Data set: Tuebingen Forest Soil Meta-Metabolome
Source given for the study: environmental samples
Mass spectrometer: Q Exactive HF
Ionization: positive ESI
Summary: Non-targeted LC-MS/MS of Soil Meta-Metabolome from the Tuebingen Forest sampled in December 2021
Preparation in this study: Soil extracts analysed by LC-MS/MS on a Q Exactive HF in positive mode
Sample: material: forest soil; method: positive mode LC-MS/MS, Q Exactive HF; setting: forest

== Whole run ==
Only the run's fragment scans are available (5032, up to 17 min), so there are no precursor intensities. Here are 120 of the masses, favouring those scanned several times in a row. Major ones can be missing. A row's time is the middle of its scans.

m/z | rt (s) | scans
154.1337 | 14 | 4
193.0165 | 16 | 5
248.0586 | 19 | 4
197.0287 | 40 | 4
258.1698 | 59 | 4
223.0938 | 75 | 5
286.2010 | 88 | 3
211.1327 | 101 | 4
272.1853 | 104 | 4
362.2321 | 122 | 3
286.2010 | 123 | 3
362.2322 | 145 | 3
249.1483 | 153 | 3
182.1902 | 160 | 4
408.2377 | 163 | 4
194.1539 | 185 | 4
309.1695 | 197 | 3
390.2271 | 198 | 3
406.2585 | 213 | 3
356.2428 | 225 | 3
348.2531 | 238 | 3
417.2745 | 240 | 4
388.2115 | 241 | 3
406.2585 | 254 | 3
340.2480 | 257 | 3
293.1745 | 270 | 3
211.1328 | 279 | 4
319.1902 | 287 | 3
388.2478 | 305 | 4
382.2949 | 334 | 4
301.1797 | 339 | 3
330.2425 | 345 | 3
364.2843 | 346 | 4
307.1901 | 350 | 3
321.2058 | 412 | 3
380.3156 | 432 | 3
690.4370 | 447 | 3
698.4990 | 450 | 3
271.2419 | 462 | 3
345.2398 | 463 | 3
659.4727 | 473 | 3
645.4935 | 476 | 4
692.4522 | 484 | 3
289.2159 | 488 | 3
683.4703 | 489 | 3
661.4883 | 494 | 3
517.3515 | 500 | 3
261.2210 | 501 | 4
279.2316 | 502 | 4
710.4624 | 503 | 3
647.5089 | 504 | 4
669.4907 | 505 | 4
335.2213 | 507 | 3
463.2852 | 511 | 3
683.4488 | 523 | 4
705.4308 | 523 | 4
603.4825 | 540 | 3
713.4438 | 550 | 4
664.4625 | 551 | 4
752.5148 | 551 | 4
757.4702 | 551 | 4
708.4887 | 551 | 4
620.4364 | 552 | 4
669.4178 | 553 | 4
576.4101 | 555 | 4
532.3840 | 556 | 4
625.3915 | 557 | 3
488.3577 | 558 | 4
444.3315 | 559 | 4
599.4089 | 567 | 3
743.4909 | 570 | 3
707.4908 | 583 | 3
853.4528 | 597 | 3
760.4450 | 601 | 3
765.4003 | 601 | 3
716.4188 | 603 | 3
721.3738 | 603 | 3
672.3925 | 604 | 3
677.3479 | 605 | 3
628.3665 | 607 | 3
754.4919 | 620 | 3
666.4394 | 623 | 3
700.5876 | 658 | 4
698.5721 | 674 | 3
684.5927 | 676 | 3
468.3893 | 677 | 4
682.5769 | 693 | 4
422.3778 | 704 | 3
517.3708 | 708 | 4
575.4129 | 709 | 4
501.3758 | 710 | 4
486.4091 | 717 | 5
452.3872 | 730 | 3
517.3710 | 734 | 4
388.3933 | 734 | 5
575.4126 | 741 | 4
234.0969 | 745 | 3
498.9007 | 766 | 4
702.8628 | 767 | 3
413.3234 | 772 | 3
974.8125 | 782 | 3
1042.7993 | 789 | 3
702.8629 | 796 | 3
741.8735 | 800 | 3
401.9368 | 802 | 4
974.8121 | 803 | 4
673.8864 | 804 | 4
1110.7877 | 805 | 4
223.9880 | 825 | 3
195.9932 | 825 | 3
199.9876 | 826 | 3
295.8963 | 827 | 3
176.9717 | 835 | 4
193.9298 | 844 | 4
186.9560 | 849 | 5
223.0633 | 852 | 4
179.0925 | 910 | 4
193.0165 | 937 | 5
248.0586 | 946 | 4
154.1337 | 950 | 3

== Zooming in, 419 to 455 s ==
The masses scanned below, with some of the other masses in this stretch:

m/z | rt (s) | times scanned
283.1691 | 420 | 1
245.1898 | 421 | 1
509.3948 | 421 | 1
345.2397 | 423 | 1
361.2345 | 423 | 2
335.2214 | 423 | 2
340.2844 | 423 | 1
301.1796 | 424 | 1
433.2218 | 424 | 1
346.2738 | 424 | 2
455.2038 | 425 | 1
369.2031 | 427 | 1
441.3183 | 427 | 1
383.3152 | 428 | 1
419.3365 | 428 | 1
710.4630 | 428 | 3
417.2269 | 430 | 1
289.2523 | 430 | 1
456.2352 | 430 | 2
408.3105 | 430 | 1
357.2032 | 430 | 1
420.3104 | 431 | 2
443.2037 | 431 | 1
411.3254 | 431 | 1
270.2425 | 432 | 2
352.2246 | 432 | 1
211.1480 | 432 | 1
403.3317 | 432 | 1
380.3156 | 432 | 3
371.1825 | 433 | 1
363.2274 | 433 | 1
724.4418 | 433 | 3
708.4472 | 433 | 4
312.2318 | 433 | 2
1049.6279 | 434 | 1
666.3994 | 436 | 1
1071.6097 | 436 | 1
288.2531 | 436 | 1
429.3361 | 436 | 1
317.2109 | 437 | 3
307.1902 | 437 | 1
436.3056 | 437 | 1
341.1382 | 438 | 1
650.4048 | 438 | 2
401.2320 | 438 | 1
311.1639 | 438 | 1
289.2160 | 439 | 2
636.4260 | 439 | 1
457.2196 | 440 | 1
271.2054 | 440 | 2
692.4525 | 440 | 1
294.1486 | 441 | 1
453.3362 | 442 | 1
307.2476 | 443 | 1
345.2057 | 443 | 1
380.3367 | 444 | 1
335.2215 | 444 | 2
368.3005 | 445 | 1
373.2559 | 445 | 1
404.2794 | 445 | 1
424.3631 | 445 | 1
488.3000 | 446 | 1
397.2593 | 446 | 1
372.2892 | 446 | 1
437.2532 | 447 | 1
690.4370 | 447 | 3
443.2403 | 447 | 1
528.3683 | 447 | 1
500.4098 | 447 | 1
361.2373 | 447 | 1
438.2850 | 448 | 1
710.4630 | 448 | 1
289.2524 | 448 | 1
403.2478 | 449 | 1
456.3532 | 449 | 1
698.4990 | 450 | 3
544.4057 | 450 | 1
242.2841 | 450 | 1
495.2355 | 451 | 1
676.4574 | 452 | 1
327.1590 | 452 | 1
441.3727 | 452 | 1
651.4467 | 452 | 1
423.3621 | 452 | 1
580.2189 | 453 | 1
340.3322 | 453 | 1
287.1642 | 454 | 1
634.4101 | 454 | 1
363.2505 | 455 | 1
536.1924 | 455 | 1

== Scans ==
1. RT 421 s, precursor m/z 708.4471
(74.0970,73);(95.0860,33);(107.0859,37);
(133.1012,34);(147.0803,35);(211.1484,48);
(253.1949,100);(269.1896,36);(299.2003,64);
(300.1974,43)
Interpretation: Small ions: 107.0859 C8H11+, 95.0860 C7H11+.

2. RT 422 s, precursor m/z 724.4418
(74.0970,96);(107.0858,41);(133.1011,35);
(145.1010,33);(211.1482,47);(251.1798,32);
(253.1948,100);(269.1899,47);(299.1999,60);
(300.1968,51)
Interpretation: Small ions: 107.0858 C8H11+, 74.0970 C4H12N+.

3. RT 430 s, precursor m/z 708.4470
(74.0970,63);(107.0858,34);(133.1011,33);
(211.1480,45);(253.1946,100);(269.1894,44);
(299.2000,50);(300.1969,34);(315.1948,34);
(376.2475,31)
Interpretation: Small ions: 107.0858 C8H11+, 74.0970 C4H12N+.

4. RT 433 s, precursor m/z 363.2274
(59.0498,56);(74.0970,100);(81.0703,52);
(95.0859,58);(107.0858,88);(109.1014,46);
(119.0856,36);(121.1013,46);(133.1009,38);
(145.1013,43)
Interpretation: Best ion formula, uncertain: C20H31N2O4+.
Peaks: 59.0498 C3H7O+; 74.0970 C4H12N+; 81.0703 C6H9+; 95.0859 C7H11+; 107.0858 C8H11+; 109.1014 C8H13+; 119.0856 C9H11+

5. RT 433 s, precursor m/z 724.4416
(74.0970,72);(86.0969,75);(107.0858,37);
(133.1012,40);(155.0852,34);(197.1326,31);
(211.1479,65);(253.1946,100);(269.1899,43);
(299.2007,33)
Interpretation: Small ions: 107.0858 C8H11+, 86.0969 C5H12N+, 74.0970 C4H12N+. Possible markers: 86.0969 (leucine or isoleucine immonium).

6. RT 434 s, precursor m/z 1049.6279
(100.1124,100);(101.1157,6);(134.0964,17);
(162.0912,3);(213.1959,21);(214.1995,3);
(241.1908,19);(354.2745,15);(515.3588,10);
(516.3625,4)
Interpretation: Small ions: 134.0964 C9H12N+, 100.1124 C6H14N+.

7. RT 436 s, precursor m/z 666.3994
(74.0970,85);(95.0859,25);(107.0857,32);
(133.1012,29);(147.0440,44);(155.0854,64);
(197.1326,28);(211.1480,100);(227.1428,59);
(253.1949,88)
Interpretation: Formula candidates: C39H56NO8+ 0.67. Under C39H56NO8+: peaks explained: 253.1949 C19H25+, 227.1428 C16H19O+, 211.1480 C16H19+, 197.1326 C15H17+, 155.0854 C12H11+, 147.0440 C9H7O2+, 107.0857 C8H11+, 95.0859 C7H11+, 74.0970 C4H12N+.

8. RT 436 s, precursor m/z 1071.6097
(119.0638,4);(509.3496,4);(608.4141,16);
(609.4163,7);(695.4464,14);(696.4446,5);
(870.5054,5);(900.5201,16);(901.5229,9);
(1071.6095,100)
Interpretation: Not annotated.

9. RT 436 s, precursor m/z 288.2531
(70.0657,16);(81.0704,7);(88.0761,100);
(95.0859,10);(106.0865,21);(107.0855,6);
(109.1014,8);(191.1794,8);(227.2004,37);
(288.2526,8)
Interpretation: Tentative: Lauryl diethanolamide (C16H33NO3, [M+H]+), CCCCCCCCCCCC(=O)N(CCO)CCO, or a close isomer. The spectrum does not place double bonds or branches. Class: Lipids and lipid-like molecules > Fatty Acyls.
Peaks: 70.0657 C4H8N+; 81.0704 C6H9+; 88.0761 C4H10NO+; 95.0859 C7H11+; 106.0865 C4H12NO2+; 107.0855 C8H11+; 109.1014 C8H13+; 227.2004 C14H27O2+; 288.2526 C16H34NO3+ precursor

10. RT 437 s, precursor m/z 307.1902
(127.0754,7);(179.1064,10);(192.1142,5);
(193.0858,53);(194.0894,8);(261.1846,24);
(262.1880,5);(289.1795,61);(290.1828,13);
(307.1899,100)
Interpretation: Likely formula C18H26O4 ([M+H]+, ion C18H27O4+).
Peaks: 127.0754 C7H11O2+; 179.1064 C11H15O2+; 193.0858 C11H13O3+; 261.1846 C17H25O2+; 289.1795 C18H25O3+; 307.1899 C18H27O4+ precursor

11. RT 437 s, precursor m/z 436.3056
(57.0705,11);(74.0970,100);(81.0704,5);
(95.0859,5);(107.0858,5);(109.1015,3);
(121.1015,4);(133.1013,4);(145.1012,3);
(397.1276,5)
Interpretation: Best ion formula, uncertain: C25H42NO5+.
Peaks: 57.0705 C4H9+; 74.0970 C4H12N+; 81.0704 C6H9+; 95.0859 C7H11+; 107.0858 C8H11+

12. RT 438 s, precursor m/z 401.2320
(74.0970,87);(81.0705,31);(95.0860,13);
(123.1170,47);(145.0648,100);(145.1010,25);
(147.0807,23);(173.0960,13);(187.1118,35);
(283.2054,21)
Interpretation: Composition C24H33O5+; not identified further.
Peaks: 81.0705 C6H9+; 95.0860 C7H11+; 145.0648 C10H9O+; 173.0960 C12H13O+; 187.1118 C13H15O+; 283.2054 C20H27O+

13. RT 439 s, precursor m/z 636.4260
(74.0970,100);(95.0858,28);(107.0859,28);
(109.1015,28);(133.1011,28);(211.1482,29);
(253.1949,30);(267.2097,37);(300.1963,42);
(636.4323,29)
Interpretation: Small ions: 109.1015 C8H13+, 107.0859 C8H11+, 95.0858 C7H11+, 74.0970 C4H12N+.

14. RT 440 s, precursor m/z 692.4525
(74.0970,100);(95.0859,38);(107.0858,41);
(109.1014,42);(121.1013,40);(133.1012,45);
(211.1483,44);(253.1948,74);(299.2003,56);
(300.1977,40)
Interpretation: Small ions: 109.1014 C8H13+, 107.0858 C8H11+, 95.0859 C7H11+, 74.0970 C4H12N+.

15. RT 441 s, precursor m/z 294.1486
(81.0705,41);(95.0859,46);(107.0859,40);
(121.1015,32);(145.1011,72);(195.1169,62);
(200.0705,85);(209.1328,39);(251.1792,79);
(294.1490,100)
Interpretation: Best ion formula, uncertain: C19H20NO2+.
Peaks: 81.0705 C6H9+; 95.0859 C7H11+; 107.0859 C8H11+; 195.1169 C15H15+; 200.0705 C12H10NO2+; 209.1328 C16H17+; 294.1490 C19H20NO2+ precursor

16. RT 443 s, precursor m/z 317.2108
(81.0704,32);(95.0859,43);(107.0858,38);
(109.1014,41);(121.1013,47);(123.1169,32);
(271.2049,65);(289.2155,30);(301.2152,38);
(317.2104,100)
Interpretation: Composition C20H29O3+; not identified further.
Peaks: 81.0704 C6H9+; 95.0859 C7H11+; 107.0858 C8H11+; 109.1014 C8H13+; 317.2104 C20H29O3+ precursor

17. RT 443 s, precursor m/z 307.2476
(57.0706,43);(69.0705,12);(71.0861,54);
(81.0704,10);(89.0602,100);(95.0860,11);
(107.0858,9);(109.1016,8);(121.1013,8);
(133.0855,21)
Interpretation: Likely formula C16H34O5 ([M+H]+, ion C16H35O5+).
Chance of each structure for C16H34O5 [M+H]+: 0.42 CCCCCCCCOCCOCCOCCOCCO; 0.58 none of these
Peaks: 57.0706 C4H9+; 69.0705 C5H9+; 71.0861 C5H11+; 81.0704 C6H9+; 89.0602 C4H9O2+; 95.0860 C7H11+; 107.0858 C8H11+; 109.1016 C8H13+

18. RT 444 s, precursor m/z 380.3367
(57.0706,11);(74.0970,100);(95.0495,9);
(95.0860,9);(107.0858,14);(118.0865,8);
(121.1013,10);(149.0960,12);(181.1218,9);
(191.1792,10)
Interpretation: Best ion formula, uncertain: C20H46NO5+. This spectrum alone may not be enough to confirm it.
Peaks: 57.0706 C4H9+; 95.0495 C6H7O+; 95.0860 C7H11+; 107.0858 C8H11+; 181.1218 C11H17O2+; 191.1792 C14H23+

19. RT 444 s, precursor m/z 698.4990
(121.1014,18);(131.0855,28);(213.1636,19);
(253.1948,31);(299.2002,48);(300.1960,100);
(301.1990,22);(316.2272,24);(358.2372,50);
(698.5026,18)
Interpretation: Formula candidates: C42H68NO7+ 0.70. The first would be C42H67NO7 as [M+H]+. Under C42H68NO7+: peaks explained: 358.2372 C22H32NO3+, 316.2272 C20H30NO2+, 300.1960 C19H26NO2+, 299.2002 C20H27O2+, 253.1948 C19H25+, 213.1636 C16H21+.

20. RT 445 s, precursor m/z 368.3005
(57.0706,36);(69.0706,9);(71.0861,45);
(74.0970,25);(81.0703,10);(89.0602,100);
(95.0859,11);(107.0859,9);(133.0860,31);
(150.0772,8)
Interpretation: Composition C18H42NO6+; not identified further.
Peaks: 57.0706 C4H9+; 69.0706 C5H9+; 71.0861 C5H11+; 81.0703 C6H9+; 89.0602 C4H9O2+; 95.0859 C7H11+; 107.0859 C8H11+; 150.0772 C5H12NO4+

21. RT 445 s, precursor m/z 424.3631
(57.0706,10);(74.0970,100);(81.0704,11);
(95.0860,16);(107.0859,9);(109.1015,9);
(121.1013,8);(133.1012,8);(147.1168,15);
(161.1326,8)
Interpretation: Best ion formula, uncertain: C22H50NO6+. This spectrum alone may not be enough to confirm it.
Peaks: 57.0706 C4H9+; 81.0704 C6H9+; 95.0860 C7H11+; 107.0859 C8H11+; 109.1015 C8H13+; 161.1326 C12H17+

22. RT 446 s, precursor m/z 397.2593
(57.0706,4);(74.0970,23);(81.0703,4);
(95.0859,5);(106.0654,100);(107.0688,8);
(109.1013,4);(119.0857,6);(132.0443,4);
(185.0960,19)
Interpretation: Likely formula C23H32N4O2 ([M+H]+, ion C23H33N4O2+). Class: Benzene and substituted derivatives.
Chance of each structure for C23H32N4O2 [M+H]+: 0.44 CCCCNC(=O)Nc1ccc(Cc2ccc(NC(=O)NCCCC)cc2)cc1; 0.09 CC(C)CNC(=O)Nc1ccc(Cc2ccc(NC(=O)NCC(C)C)cc2)cc1; 0.47 none of these
Peaks: 57.0706 C4H9+; 74.0970 C4H12N+; 81.0703 C6H9+; 95.0859 C7H11+; 106.0654 C7H8N+; 119.0857 C9H11+; 185.0960 C13H13O+

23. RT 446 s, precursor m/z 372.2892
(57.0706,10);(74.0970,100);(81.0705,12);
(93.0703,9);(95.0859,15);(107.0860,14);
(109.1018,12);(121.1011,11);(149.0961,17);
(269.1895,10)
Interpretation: Composition C24H38NO2+; not identified further.
Peaks: 57.0706 C4H9+; 74.0970 C4H12N+; 81.0705 C6H9+; 93.0703 C7H9+; 95.0859 C7H11+; 107.0860 C8H11+; 109.1018 C8H13+; 269.1895 C19H25O+

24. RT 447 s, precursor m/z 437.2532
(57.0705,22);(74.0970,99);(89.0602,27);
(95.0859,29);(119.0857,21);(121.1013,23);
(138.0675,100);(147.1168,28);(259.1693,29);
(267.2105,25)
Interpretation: Small ions: 119.0857 C9H11+, 95.0859 C7H11+, 89.0602 C4H9O2+. Possible markers: 89.0602 (polyethylene glycol unit).

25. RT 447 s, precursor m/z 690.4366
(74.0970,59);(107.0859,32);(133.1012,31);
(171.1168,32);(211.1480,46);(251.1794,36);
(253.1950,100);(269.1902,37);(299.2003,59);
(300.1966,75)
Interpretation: Formula candidates: C42H60NO7+ 0.30. Small ions: 107.0859 C8H11+.

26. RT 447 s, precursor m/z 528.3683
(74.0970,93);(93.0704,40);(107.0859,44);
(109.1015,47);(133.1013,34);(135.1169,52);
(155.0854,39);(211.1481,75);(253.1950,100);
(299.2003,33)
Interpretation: Best ion formula, uncertain: C32H50NO5+.
Peaks: 93.0704 C7H9+; 107.0859 C8H11+; 109.1015 C8H13+; 155.0854 C12H11+; 211.1481 C16H19+; 253.1950 C19H25+; 299.2003 C20H27O2+

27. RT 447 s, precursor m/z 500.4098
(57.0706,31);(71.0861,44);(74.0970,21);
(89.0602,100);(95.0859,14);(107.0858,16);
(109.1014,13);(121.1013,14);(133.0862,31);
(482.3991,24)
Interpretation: Best ion formula, uncertain: C32H54NO3+.
Peaks: 57.0706 C4H9+; 71.0861 C5H11+; 74.0970 C4H12N+; 95.0859 C7H11+; 107.0858 C8H11+; 109.1014 C8H13+; 482.3991 C32H52NO2+

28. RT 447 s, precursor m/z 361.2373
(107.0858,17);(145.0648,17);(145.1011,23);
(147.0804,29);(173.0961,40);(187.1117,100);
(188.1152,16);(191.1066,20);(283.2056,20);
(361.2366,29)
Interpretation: Likely formula C22H32O4 ([M+H]+, ion C22H33O4+).
Peaks: 107.0858 C8H11+; 145.0648 C10H9O+; 173.0961 C12H13O+; 187.1117 C13H15O+; 191.1066 C12H15O2+; 283.2056 C20H27O+; 361.2366 C22H33O4+ precursor

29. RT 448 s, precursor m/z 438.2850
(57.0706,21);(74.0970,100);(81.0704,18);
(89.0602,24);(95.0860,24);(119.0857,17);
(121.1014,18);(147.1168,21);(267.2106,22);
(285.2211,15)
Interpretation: Composition C24H40NO6+; not identified further.
Peaks: 57.0706 C4H9+; 81.0704 C6H9+; 95.0860 C7H11+; 119.0857 C9H11+; 285.2211 C20H29O+

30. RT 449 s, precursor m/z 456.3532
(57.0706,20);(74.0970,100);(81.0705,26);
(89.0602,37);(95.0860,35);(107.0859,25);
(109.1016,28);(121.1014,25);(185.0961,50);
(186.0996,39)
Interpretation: Composition C22H50NO8+; not identified further. Class: Organooxygen compounds. This scan alone may not settle the call.
Peaks: 57.0706 C4H9+; 81.0705 C6H9+; 89.0602 C4H9O2+; 95.0860 C7H11+; 107.0859 C8H11+; 109.1016 C8H13+; 185.0961 C13H13O+

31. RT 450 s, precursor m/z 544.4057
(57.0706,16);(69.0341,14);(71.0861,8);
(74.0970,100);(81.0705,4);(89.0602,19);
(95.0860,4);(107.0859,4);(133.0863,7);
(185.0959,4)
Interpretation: Best ion formula, uncertain: C26H58NO10+.
Peaks: 57.0706 C4H9+; 69.0341 C4H5O+; 71.0861 C5H11+; 89.0602 C4H9O2+; 95.0860 C7H11+; 107.0859 C8H11+; 185.0959 C13H13O+

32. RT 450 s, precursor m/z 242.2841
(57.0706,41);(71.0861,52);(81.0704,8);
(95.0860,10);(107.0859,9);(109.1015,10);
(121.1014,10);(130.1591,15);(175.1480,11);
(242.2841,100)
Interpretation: Composition C16H36N+; not identified further. Class: Organonitrogen compounds.
Peaks: 57.0706 C4H9+; 71.0861 C5H11+; 130.1591 C8H20N+; 242.2841 C16H36N+ precursor

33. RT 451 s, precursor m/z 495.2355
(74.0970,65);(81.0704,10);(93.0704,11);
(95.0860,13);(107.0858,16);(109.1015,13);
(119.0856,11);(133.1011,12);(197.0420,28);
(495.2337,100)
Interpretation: Small ions: 119.0856 C9H11+, 109.1015 C8H13+, 107.0858 C8H11+, 95.0860 C7H11+, 93.0704 C7H9+, 81.0704 C6H9+.

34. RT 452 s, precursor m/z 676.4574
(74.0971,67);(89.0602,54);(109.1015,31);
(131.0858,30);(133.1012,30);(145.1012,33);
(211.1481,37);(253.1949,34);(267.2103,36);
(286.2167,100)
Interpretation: Small ions: 109.1015 C8H13+, 89.0602 C4H9O2+. Possible markers: 89.0602 (polyethylene glycol unit).

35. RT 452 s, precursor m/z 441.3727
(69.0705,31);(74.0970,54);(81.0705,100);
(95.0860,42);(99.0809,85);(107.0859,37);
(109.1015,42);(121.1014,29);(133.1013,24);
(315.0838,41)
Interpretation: Composition C30H49O2+; not identified further.
Peaks: 69.0705 C5H9+; 81.0705 C6H9+; 95.0860 C7H11+; 99.0809 C6H11O+; 107.0859 C8H11+; 109.1015 C8H13+

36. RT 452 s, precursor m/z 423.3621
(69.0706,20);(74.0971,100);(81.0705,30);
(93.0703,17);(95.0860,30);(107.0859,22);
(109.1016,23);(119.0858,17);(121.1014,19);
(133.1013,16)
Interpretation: Best ion formula, uncertain: C30H47O+.
Peaks: 69.0706 C5H9+; 81.0705 C6H9+; 93.0703 C7H9+; 95.0860 C7H11+; 107.0859 C8H11+; 109.1016 C8H13+; 119.0858 C9H11+

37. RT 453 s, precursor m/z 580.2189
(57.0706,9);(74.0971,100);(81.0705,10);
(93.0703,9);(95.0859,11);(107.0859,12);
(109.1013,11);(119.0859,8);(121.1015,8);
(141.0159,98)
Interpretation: Small ions: 119.0859 C9H11+, 109.1013 C8H13+, 107.0859 C8H11+, 95.0859 C7H11+, 93.0703 C7H9+, 81.0705 C6H9+.

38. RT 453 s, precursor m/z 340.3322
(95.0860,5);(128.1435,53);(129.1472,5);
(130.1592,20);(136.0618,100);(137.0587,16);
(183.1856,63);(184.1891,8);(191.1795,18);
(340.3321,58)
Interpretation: Small ions: 136.0618 C5H6N5+, 130.1592 C8H20N+, 128.1435 C8H18N+. Possible markers: 136.0618 (protonated adenine).

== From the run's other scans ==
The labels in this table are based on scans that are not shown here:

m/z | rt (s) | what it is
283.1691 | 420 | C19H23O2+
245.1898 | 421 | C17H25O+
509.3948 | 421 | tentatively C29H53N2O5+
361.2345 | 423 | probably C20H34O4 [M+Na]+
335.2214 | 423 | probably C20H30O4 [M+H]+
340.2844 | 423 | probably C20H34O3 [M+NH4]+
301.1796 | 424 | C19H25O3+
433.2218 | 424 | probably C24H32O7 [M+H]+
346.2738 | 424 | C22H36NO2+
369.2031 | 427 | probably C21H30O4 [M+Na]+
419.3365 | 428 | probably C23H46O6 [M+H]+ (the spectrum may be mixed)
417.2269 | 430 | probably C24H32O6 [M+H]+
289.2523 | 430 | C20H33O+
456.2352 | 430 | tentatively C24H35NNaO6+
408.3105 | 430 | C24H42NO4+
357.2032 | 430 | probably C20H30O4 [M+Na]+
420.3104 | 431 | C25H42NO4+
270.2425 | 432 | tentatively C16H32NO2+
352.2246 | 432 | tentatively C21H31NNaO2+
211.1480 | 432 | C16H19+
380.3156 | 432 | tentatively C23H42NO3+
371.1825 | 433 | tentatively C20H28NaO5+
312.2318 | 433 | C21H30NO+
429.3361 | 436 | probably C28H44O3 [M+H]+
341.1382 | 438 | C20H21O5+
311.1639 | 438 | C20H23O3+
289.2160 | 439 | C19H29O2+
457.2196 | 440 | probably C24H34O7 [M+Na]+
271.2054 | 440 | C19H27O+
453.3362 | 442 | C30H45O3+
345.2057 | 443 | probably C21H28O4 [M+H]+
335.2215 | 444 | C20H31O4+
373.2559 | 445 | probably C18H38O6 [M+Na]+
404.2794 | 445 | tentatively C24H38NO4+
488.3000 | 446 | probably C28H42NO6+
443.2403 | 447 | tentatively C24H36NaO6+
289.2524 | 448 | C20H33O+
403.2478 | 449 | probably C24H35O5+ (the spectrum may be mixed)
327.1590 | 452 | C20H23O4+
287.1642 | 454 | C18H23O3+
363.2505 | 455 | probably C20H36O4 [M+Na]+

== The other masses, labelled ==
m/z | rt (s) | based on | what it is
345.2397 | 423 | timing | probably [M+Na]+ of the molecule that gives 340.2844 (C20H34O3)
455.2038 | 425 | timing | probably [M+Na]+ of the molecule that gives 433.2218 (C24H32O7)
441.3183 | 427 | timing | probably [M+Na]+ of the molecule that gives 419.3365 (C23H46O6)
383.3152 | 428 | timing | probably [M+H-2H2O]+ of the molecule that gives 419.3365 (C23H46O6)
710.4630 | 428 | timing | probably [2M+NH4]+ of the molecule that gives 369.2031 (C21H30O4)
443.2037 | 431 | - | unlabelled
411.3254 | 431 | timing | probably [M+H-H2O]+ of the molecule that gives 429.3361 (C28H44O3)
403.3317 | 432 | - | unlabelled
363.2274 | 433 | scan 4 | tentatively C20H31N2O4+
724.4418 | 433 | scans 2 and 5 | unlabelled
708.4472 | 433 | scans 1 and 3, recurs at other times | unlabelled (perhaps background, or a peak's tail)
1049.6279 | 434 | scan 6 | unlabelled
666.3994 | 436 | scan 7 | unlabelled
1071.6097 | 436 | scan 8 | unlabelled
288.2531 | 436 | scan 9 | tentatively Lauryl diethanolamide or an isomer, C16H33NO3 [M+H]+, usually a lab contaminant
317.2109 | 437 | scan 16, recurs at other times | C20H29O3+ (perhaps background, or a peak's tail)
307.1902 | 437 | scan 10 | probably C18H26O4 [M+H]+
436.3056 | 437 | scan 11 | tentatively C25H42NO5+
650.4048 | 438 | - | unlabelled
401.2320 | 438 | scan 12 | C24H33O5+
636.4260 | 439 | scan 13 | unlabelled
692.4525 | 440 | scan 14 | unlabelled
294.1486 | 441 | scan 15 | tentatively C19H20NO2+
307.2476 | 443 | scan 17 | probably C16H34O5 [M+H]+
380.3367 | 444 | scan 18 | tentatively C20H46NO5+
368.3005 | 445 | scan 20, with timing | probably [M+NH4]+ of the molecule that gives 373.2559 (C18H38O6)
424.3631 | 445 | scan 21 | tentatively C22H50NO6+
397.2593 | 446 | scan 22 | probably C23H32N4O2 [M+H]+
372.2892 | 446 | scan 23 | C24H38NO2+
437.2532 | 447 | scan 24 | unlabelled
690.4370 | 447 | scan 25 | unlabelled
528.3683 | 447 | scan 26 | tentatively C32H50NO5+
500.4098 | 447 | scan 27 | tentatively C32H54NO3+
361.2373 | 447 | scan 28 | probably C22H32O4 [M+H]+
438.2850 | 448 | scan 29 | C24H40NO6+
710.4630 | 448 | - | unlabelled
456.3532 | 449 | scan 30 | probably C22H50NO8+, in a PEG-type series, so probably a contaminant
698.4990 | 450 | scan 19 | unlabelled
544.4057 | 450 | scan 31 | tentatively C26H58NO10+, in a PEG-type series, so probably a contaminant
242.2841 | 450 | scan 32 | C16H36N+
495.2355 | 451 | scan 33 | unlabelled
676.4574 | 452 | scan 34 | unlabelled
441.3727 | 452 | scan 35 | C30H49O2+
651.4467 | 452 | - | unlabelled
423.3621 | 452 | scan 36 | tentatively C30H47O+
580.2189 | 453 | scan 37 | unlabelled
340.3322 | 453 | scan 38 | unlabelled
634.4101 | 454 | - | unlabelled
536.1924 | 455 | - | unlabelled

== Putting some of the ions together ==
- At 423 s, 2 masses probably come from one molecule, C20H34O3: 340.2844 [M+NH4]+ and 345.2397 [M+Na]+.
- At 424 s, 2 masses probably come from one molecule, C24H32O7: 433.2218 [M+H]+ and 455.2038 [M+Na]+.
- At 427 s, 2 masses probably come from one molecule, C21H30O4: 369.2031 [M+Na]+ and 710.4630 [2M+NH4]+.
- At 428 s, 3 masses probably come from one molecule, C23H46O6: 419.3365 [M+H]+, 441.3183 [M+Na]+ and 383.3152 [M+H-2H2O]+.
- At 436 s, 2 masses probably come from one molecule, C28H44O3: 429.3361 [M+H]+ and 411.3254 [M+H-H2O]+.
- At 445 s, 2 masses probably come from one molecule, C18H38O6: 373.2559 [M+Na]+ and 368.3005 [M+NH4]+.